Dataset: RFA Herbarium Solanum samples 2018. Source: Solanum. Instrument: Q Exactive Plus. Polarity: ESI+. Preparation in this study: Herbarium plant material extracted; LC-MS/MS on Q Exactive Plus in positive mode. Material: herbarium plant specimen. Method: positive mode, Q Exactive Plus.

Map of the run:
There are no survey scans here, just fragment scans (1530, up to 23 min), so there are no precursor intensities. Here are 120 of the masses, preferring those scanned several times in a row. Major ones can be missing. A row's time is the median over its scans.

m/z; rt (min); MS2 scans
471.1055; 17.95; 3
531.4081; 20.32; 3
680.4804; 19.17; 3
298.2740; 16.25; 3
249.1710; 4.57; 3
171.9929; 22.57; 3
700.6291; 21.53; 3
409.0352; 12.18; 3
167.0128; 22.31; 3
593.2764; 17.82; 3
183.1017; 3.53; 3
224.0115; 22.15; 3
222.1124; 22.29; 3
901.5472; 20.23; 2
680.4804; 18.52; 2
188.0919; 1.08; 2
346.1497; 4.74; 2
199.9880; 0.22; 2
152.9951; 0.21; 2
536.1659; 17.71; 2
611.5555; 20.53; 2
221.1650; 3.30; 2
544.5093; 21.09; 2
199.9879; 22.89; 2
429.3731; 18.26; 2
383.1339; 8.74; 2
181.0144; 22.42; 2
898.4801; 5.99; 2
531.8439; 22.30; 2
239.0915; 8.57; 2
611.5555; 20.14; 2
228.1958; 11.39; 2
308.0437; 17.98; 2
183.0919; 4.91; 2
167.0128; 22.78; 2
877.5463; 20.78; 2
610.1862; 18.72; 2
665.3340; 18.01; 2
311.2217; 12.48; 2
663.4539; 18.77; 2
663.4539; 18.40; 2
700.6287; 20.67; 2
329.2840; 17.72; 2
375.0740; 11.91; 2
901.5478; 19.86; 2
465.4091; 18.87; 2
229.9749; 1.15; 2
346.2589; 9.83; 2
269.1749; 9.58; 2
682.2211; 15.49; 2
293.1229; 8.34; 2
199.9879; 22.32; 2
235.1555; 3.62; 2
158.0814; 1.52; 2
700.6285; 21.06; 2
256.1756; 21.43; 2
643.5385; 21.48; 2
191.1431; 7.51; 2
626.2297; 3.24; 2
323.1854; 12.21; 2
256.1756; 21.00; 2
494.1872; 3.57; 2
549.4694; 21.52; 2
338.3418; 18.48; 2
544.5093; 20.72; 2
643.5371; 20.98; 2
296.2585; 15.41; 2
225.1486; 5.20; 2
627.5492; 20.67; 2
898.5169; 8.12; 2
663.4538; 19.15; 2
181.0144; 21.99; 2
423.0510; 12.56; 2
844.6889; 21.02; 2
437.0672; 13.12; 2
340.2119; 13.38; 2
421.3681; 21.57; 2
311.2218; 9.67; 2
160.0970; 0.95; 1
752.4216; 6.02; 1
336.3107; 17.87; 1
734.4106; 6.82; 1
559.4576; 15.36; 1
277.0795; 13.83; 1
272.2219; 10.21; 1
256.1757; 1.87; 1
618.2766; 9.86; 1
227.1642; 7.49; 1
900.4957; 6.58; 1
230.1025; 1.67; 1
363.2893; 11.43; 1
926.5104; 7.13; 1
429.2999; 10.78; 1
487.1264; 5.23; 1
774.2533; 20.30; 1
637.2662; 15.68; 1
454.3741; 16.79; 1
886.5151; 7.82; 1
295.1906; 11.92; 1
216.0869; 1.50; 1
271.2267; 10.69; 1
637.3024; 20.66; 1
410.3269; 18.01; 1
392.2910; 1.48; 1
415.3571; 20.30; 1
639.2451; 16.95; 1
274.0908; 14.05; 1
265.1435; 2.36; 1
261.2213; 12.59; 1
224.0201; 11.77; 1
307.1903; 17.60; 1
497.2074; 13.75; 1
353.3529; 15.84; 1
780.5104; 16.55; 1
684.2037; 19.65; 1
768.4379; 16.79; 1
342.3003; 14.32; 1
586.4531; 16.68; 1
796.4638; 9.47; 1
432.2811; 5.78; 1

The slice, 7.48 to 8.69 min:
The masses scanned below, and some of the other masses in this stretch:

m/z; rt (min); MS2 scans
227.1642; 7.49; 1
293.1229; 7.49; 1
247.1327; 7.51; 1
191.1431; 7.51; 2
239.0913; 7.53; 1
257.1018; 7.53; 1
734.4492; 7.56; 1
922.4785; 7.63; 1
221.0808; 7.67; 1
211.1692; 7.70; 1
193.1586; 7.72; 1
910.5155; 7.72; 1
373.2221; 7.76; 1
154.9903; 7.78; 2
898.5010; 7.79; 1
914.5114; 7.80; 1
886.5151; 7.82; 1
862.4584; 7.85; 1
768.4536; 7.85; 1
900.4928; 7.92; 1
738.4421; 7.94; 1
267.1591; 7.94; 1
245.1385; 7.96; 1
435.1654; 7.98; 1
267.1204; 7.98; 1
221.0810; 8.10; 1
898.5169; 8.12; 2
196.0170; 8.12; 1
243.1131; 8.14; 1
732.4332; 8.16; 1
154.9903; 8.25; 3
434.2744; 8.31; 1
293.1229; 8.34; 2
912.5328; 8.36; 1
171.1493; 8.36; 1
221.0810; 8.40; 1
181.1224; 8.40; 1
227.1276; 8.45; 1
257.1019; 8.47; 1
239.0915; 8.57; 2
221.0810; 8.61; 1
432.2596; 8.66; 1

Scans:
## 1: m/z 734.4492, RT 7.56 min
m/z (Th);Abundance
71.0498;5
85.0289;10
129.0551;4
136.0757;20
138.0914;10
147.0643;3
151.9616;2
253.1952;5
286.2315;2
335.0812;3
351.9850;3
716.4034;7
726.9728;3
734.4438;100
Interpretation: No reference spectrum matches. No confident formula. Fragments with one fitting formula: 138.0914 C8H12NO+, 136.0757 C8H10NO+, 129.0551 C6H9O3+, 85.0289 C4H5O2+. Possible markers: 136.0757 (tyrosine immonium).

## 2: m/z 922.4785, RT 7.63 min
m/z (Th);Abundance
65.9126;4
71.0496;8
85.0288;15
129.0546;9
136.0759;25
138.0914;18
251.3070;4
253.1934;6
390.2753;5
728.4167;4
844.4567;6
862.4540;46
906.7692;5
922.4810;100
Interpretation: Best ion formula, uncertain: C45H73NNaO17+. Another ion of the same compound would help confirm this.
Peak assignments:
  71.0496 = C4H7O+
  85.0288 = C4H5O2+
  129.0546 = C6H9O3+
  136.0759 = C8H10NO+
  138.0914 = C8H12NO+
  844.4567 = C44H69NaO14+•
  862.4540 = C43H69NNaO15+ (loss of C2H4O2)
  922.4810 = C45H73NNaO17+ precursor

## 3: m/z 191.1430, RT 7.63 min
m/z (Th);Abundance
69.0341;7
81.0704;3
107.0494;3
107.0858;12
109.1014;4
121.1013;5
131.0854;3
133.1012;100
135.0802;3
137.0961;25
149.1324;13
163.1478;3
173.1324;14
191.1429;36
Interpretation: Composition C13H19O+; not identified further.
Peak assignments:
  69.0341 = C4H5O+ (loss of C9H14)
  107.0858 = C8H11+ (loss of C5H8O)
  121.1013 = C9H13+ (loss of C4H6O)
  133.1012 = C10H13+ (loss of C3H6O)
  137.0961 = C9H13O+ (loss of C4H6)
  149.1324 = C11H17+ (loss of C2H2O)
  173.1324 = C13H17+ (loss of H2O)
  191.1429 = C13H19O+ precursor
Ranked candidates:
  CC1=CC(=O)CC(C)(C)C1C=CC(C)O as [M+H-H2O]+: 0.09
  4-(2,6,6-Trimethylcyclohexa-1,3-dienyl)but-3-en-2-one, CC(=O)C=CC1=C(C)C=CCC1(C)C as [M+H]+: 0.05
  CC(=O)C=CC1C(C)=CCC(O)C1(C)C as [M+H-H2O]+: 0.04
  Megastigmatrienone, C=CC=CC1C(C)=CC(=O)CC1(C)C as [M+H]+: 0.03
  other: 0.79

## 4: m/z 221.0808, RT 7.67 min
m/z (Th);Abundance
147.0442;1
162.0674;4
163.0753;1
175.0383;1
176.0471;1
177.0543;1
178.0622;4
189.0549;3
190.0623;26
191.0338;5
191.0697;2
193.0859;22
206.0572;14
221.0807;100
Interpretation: C12H14O5, seen as [M+H-H2O]+. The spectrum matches 3,4,5-Trimethoxycinnamic acid, COc1cc(C=CC(=O)O)cc(OC)c1OC (MSI level 2). (Cinnamic acids and derivatives).
Peak assignments:
  147.0442 = C9H7O2+ coumaroyl acylium
  162.0674 = C10H10O2+•
  163.0753 = C10H11O2+ (loss of C2H2O2)
  175.0383 = C10H7O3+ (loss of C2H6O)
  177.0543 = C10H9O3+ feruloyl acylium
  178.0622 = C10H10O3+•
  189.0549 = C11H9O3+ (loss of CH4O)
  190.0623 = C11H10O3+•
  191.0338 = C10H7O4+ (loss of C2H6)
  191.0697 = C11H11O3+ (loss of CH2O)
  193.0859 = C11H13O3+ (loss of CO)
  206.0572 = C11H10O4+•
  221.0807 = C12H13O4+ precursor

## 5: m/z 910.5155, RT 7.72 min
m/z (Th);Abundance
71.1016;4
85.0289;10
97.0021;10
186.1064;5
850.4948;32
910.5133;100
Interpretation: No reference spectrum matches. No confident formula. Mass differences fit C2H4O2 to 850.4948. Fragments with one fitting formula: 85.0289 C4H5O2+.

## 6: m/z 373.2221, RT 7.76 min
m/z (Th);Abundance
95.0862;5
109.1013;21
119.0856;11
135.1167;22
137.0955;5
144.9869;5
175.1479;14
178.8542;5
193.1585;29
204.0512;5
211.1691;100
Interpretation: [M+H]+ of C19H32O7; a weak lead is CC1=C(CCC(C)OC2OC(CO)C(O)C(O)C2O)C(C)(C)CC(=O)C1 or something close to it. Likely class: Fatty Acyls.
Peak assignments:
  95.0862 = C7H11+
  109.1013 = C8H13+
  119.0856 = C9H11+
  135.1167 = C10H15+
  137.0955 = C9H13O+
  175.1479 = C13H19+ (loss of C6H14O7)
  193.1585 = C13H21O+ (loss of C6H12O6)
  211.1691 = C13H23O2+ (loss of C6H10O5)

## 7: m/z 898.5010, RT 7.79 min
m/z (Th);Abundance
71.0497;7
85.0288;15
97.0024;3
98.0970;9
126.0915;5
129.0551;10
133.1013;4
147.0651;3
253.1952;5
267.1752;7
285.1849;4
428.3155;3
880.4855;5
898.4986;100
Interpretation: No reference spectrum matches. No confident formula. Fragments with one fitting formula: 147.0651 C6H11O4+, 133.1013 C10H13+, 129.0551 C6H9O3+, 126.0915 C7H12NO+, 85.0288 C4H5O2+.

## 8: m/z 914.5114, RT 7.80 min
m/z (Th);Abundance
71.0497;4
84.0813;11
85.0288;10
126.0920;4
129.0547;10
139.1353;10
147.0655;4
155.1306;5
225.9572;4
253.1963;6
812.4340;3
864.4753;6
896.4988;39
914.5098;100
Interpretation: Best ion formula, uncertain: C46H76NO17+. Likely class: Steroids and steroid derivatives.
Peak assignments:
  71.0497 = C4H7O+
  84.0813 = C5H10N+
  85.0288 = C4H5O2+
  126.0920 = C7H12NO+
  129.0547 = C6H9O3+
  147.0655 = C6H11O4+
  864.4753 = C45H70NO15+
  896.4988 = C46H74NO16+ (loss of H2O)
  914.5098 = C46H76NO17+ precursor
Ranked candidates for C46H72O17 [M+NH4]+:
  ophiopojaponin C, CC(=O)OC1CC2=CCC3C4CC5OC6(CCC(C)CO6)C(C)C5C4(C)CCC3C2(C)C(OC2OC(C)C(O)C(OC3OCC(O)C(O)C3O)C2OC2OC(C)C(O)C(O)C2O)C1: 0.16
  CC1CCC2(CC3CC4C5CC=C6CC(OC7OC(C(=O)O)C(O)C(O)C7OC7OC(CO)C(O)C(O)C7OC7OC(C)C(O)C(O)C7O)CCC6(C)C5CCC4(C)C3C2C)OC1: 0.07
  CC(=O)OCC1OC(OC2C(CO)OC(OC3CCC4(C)C(=CCC5C4CCC4(C)C5CC5OC6(CCC(C)CO6)C(C)C54)C3)C(OC3OC(C)C(O)C(O)C3O)C2O)C(O)C1O: 0.07
  other: 0.70

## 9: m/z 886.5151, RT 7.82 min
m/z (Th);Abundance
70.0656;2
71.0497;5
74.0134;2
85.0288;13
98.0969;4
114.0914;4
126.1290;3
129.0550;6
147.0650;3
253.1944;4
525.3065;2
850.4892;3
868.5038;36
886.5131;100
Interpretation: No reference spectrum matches. No confident formula. Mass differences fit H2O to 868.5038. Fragments with one fitting formula: 147.0650 C6H11O4+, 129.0550 C6H9O3+, 114.0914 C6H12NO+, 98.0969 C6H12N+, 85.0288 C4H5O2+, 71.0497 C4H7O+, 70.0656 C4H8N+.

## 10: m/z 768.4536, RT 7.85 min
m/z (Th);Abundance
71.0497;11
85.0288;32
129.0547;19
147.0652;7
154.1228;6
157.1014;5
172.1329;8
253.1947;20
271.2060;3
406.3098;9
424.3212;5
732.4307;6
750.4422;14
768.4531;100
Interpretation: Ion C40H66NO13+, likely [M+H]+ of C40H65NO13; structure open. Likely class: Steroids and steroid derivatives.
Peak assignments:
  71.0497 = C4H7O+
  85.0288 = C4H5O2+
  129.0547 = C6H9O3+
  147.0652 = C6H11O4+
  154.1228 = C9H16NO+
  157.1014 = C12H13+
  172.1329 = C9H18NO2+
  253.1947 = C19H25+
  271.2060 = C19H27O+
  406.3098 = C28H40NO+
  424.3212 = C28H42NO2+
  732.4307 = C40H62NO11+ (loss of 2 H2O)
  750.4422 = C40H64NO12+ (loss of H2O)
  768.4531 = C40H66NO13+ precursor
Ranked candidates for C40H65NO13 [M+H]+:
  CC1OC(OC2C(OC3CCC4(C)C(=CCC5C4CCC4(C)C5CC5OC6(C(O)CC(CO)CN6C)C(C)C54)C3)OC(CO)C(O)C2O)C(O)C(O)C1O (in silico): 0.11
  CC1OC(OC2C(CO)OC(OC3CCC4(C)C(=CCC5C4CCC4(C)C5CC5OC6(C(O)CC(CO)CN6C)C(C)C54)C3)C(O)C2O)C(O)C(O)C1O (in silico): 0.03
  other: 0.86

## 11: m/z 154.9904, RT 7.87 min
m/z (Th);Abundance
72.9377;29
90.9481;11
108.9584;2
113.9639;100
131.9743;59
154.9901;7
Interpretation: Likely inorganic or metal-containing ion.

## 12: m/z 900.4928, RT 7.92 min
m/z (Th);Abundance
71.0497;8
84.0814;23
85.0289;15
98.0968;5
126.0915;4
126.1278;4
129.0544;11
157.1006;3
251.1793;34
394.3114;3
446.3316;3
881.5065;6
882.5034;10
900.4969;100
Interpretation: [M+H]+ of C45H73NO17; a weak lead is CC1CNC2(OC3CC4C5CC=C6CC(OC7OC(CO)C(O)C(OC8OC(CO)C(O)C(O)C8O)C7OC7OC(C)C(O)C(O)C7O)CCC6(C)C5CCC4(C)C3C2C)C(O)C1 or something close to it. Likely class: Steroids and steroid derivatives. A better scan would help confirm this.
Peak assignments:
  71.0497 = C4H7O+
  84.0814 = C5H10N+
  85.0289 = C4H5O2+
  98.0968 = C6H12N+
  126.0915 = C7H12NO+
  126.1278 = C8H16N+
  129.0544 = C6H9O3+
  157.1006 = C12H13+
  251.1793 = C19H23+
  394.3114 = C27H40NO+
  900.4969 = C45H74NO17+ precursor

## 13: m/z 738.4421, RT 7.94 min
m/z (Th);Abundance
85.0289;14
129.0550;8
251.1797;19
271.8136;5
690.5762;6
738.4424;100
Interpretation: Best ion formula, uncertain: C39H64NO12+. Likely class: Steroids and steroid derivatives.
Peak assignments:
  85.0289 = C4H5O2+
  129.0550 = C6H9O3+
  251.1797 = C19H23+
  738.4424 = C39H64NO12+ precursor
Ranked candidates for C39H60O12 [M+NH4]+:
  C=C1CCC2(OC1)OC1CC3C4CC=C5CC(O)CC(OC6OC(C)C(O)C(O)C6OC6OC(C)C(O)C(O)C6O)C5(C)C4CCC3(C)C1C2C: 0.11
  other: 0.89

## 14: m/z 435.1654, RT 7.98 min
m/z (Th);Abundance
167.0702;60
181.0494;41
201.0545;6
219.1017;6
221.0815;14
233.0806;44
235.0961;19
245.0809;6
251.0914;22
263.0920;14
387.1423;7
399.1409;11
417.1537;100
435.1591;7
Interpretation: [M+H]+ of C22H26O9; a weak lead is Ciwujiatone, COc1cc(C(=O)C2COC(c3cc(OC)c(O)c(OC)c3)C2CO)cc(OC)c1O or something close to it. Likely class: Furanoid lignans.
Peak assignments:
  167.0702 = C9H11O3+
  181.0494 = C9H9O4+
  201.0545 = C12H9O3+
  219.1017 = C13H15O3+
  221.0815 = C12H13O4+
  233.0806 = C13H13O4+
  235.0961 = C13H15O4+
  245.0809 = C14H13O4+ (loss of C8H14O5)
  251.0914 = C13H15O5+ (loss of C9H12O4)
  263.0920 = C14H15O5+ (loss of C8H12O4)
  417.1537 = C22H25O8+ (loss of H2O)
Ranked candidates for C22H26O9 [M+H]+:
  Ciwujiatone, COc1cc(C(=O)C2COC(c3cc(OC)c(O)c(OC)c3)C2CO)cc(OC)c1O: 0.38
  COc1cc(C2OCC3C2COC3(O)c2cc(OC)c(O)c(OC)c2)cc(OC)c1O (in silico): 0.03
  other: 0.59

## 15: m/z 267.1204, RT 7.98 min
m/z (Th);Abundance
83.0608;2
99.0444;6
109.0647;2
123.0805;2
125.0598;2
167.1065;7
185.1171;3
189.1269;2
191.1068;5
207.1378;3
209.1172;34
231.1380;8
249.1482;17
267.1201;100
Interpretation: Ion C12H20NaO5+, likely [M+Na]+ of C12H20O5; structure open.
Peak assignments:
  99.0444 = C5H7O2+ (loss of C7H13NaO3)
  109.0647 = C7H9O+ (loss of C5H11NaO4)
  123.0805 = C8H11O+ (loss of C4H9NaO4)
  125.0598 = C7H9O2+ (loss of C5H11NaO3)
  167.1065 = C10H15O2+ (loss of C2H5NaO3)
  185.1171 = C10H17O3+ (loss of C2H3NaO2)
  191.1068 = C12H15O2+
  209.1172 = C12H17O3+
  267.1201 = C12H20NaO5+ precursor

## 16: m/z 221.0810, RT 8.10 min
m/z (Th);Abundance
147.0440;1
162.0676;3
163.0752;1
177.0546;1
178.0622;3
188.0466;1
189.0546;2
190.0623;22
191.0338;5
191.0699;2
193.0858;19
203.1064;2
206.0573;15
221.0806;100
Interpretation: [M+H-H2O]+ of 3,4,5-Trimethoxycinnamic acid (C12H14O5); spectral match. COc1cc(C=CC(=O)O)cc(OC)c1OC. Compound class: Phenylpropanoids and polyketides / Cinnamic acids and derivatives.
Peak assignments:
  147.0440 = C9H7O2+ coumaroyl acylium
  162.0676 = C10H10O2+•
  163.0752 = C10H11O2+ (loss of C2H2O2)
  177.0546 = C10H9O3+ feruloyl acylium
  178.0622 = C10H10O3+•
  189.0546 = C11H9O3+ (loss of CH4O)
  190.0623 = C11H10O3+•
  191.0338 = C10H7O4+ (loss of C2H6)
  191.0699 = C11H11O3+ (loss of CH2O)
  193.0858 = C11H13O3+ (loss of CO)
  206.0573 = C11H10O4+•
  221.0806 = C12H13O4+ precursor

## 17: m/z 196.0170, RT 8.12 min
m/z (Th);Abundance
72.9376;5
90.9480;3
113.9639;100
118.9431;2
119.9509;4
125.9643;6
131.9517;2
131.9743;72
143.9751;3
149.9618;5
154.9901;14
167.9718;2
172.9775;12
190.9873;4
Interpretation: Likely inorganic or metal-containing ion.

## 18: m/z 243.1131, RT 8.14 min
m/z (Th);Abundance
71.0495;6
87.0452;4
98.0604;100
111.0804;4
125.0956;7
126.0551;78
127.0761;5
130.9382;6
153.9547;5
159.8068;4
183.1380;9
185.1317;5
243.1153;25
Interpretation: Ion C14H15N2O2+, likely [M+H]+ of C14H14N2O2; structure open.
Peak assignments:
  71.0495 = C4H7O+ (loss of C10H8N2O)
  98.0604 = C5H8NO+ (loss of C9H7NO)
  111.0804 = C7H11O+ (loss of C7H4N2O)
  126.0551 = C6H8NO2+ (loss of C8H7N)
  127.0761 = C7H11O2+ (loss of C7H4N2)
  243.1153 = C14H15N2O2+ precursor

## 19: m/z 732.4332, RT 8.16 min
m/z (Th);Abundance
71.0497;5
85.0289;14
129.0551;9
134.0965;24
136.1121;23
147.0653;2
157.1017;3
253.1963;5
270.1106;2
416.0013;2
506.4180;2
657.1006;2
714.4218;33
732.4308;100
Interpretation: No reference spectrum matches. No confident formula. Mass differences fit H2O to 714.4218. Fragments with one fitting formula: 157.1017 C12H13+, 147.0653 C6H11O4+, 136.1121 C9H14N+, 134.0965 C9H12N+, 129.0551 C6H9O3+, 85.0289 C4H5O2+, 71.0497 C4H7O+.

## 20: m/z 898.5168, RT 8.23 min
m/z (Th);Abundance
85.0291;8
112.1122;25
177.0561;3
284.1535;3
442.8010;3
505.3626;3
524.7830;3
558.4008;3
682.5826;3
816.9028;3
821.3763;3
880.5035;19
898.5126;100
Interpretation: Best ion formula, uncertain: C46H76NO16+.
Peak assignments:
  85.0291 = C4H5O2+
  112.1122 = C7H14N+
  558.4008 = C30H56NO8+
  880.5035 = C46H74NO15+ (loss of H2O)
  898.5126 = C46H76NO16+ precursor

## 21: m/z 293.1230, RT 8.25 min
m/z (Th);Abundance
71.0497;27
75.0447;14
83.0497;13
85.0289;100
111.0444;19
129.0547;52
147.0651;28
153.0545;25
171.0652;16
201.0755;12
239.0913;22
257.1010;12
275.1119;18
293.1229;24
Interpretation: Composition C12H21O8+; not identified further.
Peak assignments:
  71.0497 = C4H7O+
  75.0447 = C3H7O2+
  83.0497 = C5H7O+
  85.0289 = C4H5O2+
  111.0444 = C6H7O2+ (loss of C6H14O6)
  129.0547 = C6H9O3+ (loss of C6H12O5)
  147.0651 = C6H11O4+ (loss of C6H10O4)
  153.0545 = C8H9O3+
  171.0652 = C8H11O4+ (loss of C4H10O4)
  201.0755 = C9H13O5+ (loss of C3H8O3)
  239.0913 = C12H15O5+ (loss of 3 H2O)
  275.1119 = C12H19O7+ (loss of H2O)
  293.1229 = C12H21O8+ precursor

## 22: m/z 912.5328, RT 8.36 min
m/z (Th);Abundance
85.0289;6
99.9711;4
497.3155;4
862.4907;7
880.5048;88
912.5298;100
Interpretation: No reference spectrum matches. No confident formula. Mass differences fit CH4O to 880.5048. Fragments with one fitting formula: 85.0289 C4H5O2+.

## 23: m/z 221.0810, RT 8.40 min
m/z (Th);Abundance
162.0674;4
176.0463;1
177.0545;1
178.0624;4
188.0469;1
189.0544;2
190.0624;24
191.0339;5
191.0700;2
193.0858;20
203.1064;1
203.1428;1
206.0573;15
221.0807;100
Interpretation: [M+H-H2O]+, C12H14O5, COc1cc(C=CC(=O)O)cc(OC)c1OC, 3,4,5-Trimethoxycinnamic acid [level 2]. Belongs to Cinnamic acids and derivatives.
Peak assignments:
  162.0674 = C10H10O2+•
  177.0545 = C10H9O3+ feruloyl acylium
  178.0624 = C10H10O3+•
  189.0544 = C11H9O3+ (loss of CH4O)
  190.0624 = C11H10O3+•
  191.0339 = C10H7O4+ (loss of C2H6)
  191.0700 = C11H11O3+ (loss of CH2O)
  193.0858 = C11H13O3+ (loss of CO)
  206.0573 = C11H10O4+•
  221.0807 = C12H13O4+ precursor

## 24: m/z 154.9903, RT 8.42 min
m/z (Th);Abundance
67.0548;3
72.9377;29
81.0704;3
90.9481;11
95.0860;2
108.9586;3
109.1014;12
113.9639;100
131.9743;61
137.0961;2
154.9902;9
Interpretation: Likely inorganic or metal-containing ion.

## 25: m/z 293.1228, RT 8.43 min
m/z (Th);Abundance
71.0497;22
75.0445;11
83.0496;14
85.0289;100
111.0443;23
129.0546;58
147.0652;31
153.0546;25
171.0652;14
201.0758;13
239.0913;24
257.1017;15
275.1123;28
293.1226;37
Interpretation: Composition C12H21O8+; not identified further.
Peak assignments:
  71.0497 = C4H7O+
  75.0445 = C3H7O2+
  83.0496 = C5H7O+
  85.0289 = C4H5O2+
  111.0443 = C6H7O2+ (loss of C6H14O6)
  129.0546 = C6H9O3+ (loss of C6H12O5)
  147.0652 = C6H11O4+ (loss of C6H10O4)
  153.0546 = C8H9O3+
  171.0652 = C8H11O4+ (loss of C4H10O4)
  201.0758 = C9H13O5+ (loss of C3H8O3)
  239.0913 = C12H15O5+ (loss of 3 H2O)
  257.1017 = C12H17O6+ (loss of 2 H2O)
  275.1123 = C12H19O7+ (loss of H2O)
  293.1226 = C12H21O8+ precursor

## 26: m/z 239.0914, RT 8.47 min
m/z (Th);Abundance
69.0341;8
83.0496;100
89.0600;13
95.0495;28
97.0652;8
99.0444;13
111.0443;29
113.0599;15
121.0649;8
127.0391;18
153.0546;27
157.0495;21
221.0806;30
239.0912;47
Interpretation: Composition C12H15O5+; not identified further.
Peak assignments:
  69.0341 = C4H5O+ (loss of C8H10O4)
  83.0496 = C5H7O+ (loss of C7H8O4)
  89.0600 = C4H9O2+ (loss of C8H6O3)
  95.0495 = C6H7O+ (loss of C6H8O4)
  97.0652 = C6H9O+ (loss of C6H6O4)
  99.0444 = C5H7O2+ (loss of C7H8O3)
  111.0443 = C6H7O2+ (loss of C6H8O3)
  113.0599 = C6H9O2+ (loss of C6H6O3)
  121.0649 = C8H9O+ (loss of C4H6O4)
  127.0391 = C6H7O3+ (loss of C6H8O2)
  153.0546 = C8H9O3+ (loss of C4H6O2)
  157.0495 = C7H9O4+ (loss of C5H6O)
  221.0806 = C12H13O4+ (loss of H2O)
  239.0912 = C12H15O5+ precursor

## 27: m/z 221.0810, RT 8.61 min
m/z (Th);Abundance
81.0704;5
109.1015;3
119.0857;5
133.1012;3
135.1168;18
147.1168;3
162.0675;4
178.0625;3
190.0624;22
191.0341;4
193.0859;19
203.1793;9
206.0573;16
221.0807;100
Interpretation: [M+H-H2O]+ of C12H14O5; best candidate, uncertain: 3,4,5-Trimethoxycinnamic acid, COc1cc(C=CC(=O)O)cc(OC)c1OC. Likely class: Cinnamic acids and derivatives.
Peak assignments:
  81.0704 = C6H9+ (loss of C6H4O4)
  119.0857 = C9H11+ (loss of C3H2O4)
  133.1012 = C10H13+ (loss of C2O4)
  162.0675 = C10H10O2+•
  178.0625 = C10H10O3+•
  190.0624 = C11H10O3+•
  191.0341 = C10H7O4+ (loss of C2H6)
  193.0859 = C11H13O3+ (loss of CO)
  206.0573 = C11H10O4+•
  221.0807 = C12H13O4+ precursor
Ranked candidates for C12H14O5 [M+H-H2O]+:
  3,4,5-Trimethoxycinnamic acid, COc1cc(C=CC(=O)O)cc(OC)c1OC: 0.60
  (4,5,6-trimethoxy-1-benzofuran-2-yl)methanol, COc1cc2oc(CO)cc2c(OC)c1OC: 0.04
  3-(2,3,6-trimethoxyphenyl)prop-2-enoic acid, COc1ccc(OC)c(OC)c1C=CC(=O)O: 0.03
  other: 0.33

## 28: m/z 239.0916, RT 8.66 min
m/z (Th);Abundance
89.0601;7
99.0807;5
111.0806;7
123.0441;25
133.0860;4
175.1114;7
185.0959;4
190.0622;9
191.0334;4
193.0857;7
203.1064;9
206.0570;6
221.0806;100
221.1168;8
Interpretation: [M+H]+ of C12H14O5. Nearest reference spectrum 3,4,5-Trimethoxycinnamic acid, COc1cc(C=CC(=O)O)cc(OC)c1OC; the fit is partial, so an isomer is as likely. Class: Phenylpropanoids and polyketides > Cinnamic acids and derivatives.
Peak assignments:
  191.0334 = C10H7O4+
  193.0857 = C11H13O3+ (loss of CH2O2)
  221.0806 = C12H13O4+ (loss of H2O)

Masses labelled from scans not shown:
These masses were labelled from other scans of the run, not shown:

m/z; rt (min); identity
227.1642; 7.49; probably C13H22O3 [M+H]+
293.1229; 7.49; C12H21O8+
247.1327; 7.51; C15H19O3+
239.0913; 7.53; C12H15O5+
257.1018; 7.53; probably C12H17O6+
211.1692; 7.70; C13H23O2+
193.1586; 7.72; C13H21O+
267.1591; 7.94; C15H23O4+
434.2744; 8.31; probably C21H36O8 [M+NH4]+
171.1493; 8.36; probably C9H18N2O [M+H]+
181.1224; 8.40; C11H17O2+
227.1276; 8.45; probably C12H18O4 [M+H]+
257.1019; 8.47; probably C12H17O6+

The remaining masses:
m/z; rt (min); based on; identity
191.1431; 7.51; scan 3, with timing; probably [M+H-2H2O]+ of the molecule that gives 227.1642 (C13H22O3)
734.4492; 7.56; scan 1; unlabelled
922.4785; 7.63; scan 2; tentatively C45H73NNaO17+
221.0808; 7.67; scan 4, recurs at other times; putatively 3,4,5-Trimethoxycinnamic acid, C12H14O5 [M+H-H2O]+ (perhaps background, or a peak's tail)
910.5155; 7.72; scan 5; unlabelled
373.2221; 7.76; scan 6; tentatively CC1=C(CCC(C)OC2OC(CO)C(O)C(O)C2O)C(C)(C)CC(=O)C1 or an isomer, C19H32O7 [M+H]+
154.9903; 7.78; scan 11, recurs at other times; probably an inorganic or metal-containing ion (perhaps background, or a peak's tail)
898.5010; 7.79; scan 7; unlabelled
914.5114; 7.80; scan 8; tentatively C46H76NO17+
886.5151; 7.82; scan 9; unlabelled
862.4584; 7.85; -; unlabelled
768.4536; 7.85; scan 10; probably C40H65NO13 [M+H]+
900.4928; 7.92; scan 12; tentatively CC1CNC2(OC3CC4C5CC=C6CC(OC7OC(CO)C(O)C(OC8OC(CO)C(O)C(O)C8O)C7OC7OC(C)C(O)C(O)C7O)CCC6(C)C5CCC4(C)C3C2C)C(O)C1 or an isomer, C45H73NO17 [M+H]+
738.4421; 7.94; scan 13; tentatively C39H64NO12+
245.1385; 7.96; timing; probably [M+H]+ of the molecule that gives 267.1204 (C12H20O5)
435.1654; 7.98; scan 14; tentatively Ciwujiatone or an isomer, C22H26O9 [M+H]+
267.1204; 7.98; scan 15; probably C12H20O5 [M+Na]+
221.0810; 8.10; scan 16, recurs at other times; putatively 3,4,5-Trimethoxycinnamic acid, C12H14O5 [M+H-H2O]+ (perhaps background, or a peak's tail)
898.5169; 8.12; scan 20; tentatively C46H76NO16+
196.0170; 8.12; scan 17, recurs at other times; probably an inorganic or metal-containing ion (perhaps background, or a peak's tail)
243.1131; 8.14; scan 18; probably C14H14N2O2 [M+H]+
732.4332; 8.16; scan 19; unlabelled
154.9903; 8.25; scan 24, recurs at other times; probably an inorganic or metal-containing ion (perhaps background, or a peak's tail)
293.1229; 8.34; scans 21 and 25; C12H21O8+
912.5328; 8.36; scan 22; unlabelled
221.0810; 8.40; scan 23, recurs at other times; putatively 3,4,5-Trimethoxycinnamic acid, C12H14O5 [M+H-H2O]+ (perhaps background, or a peak's tail)
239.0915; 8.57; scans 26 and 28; tentatively 3,4,5-Trimethoxycinnamic acid or an isomer, C12H14O5 [M+H]+
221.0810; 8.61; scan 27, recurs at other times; tentatively 3,4,5-Trimethoxycinnamic acid, C12H14O5 [M+H-H2O]+ (perhaps background, or a peak's tail)
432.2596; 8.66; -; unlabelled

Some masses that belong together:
- At 7.49 min, 2 masses probably come from one molecule, C13H22O3: 227.1642 [M+H]+ and 191.1431 [M+H-2H2O]+.
- At 7.98 min, 2 masses probably come from one molecule, C12H20O5: 267.1204 [M+Na]+ and 245.1385 [M+H]+.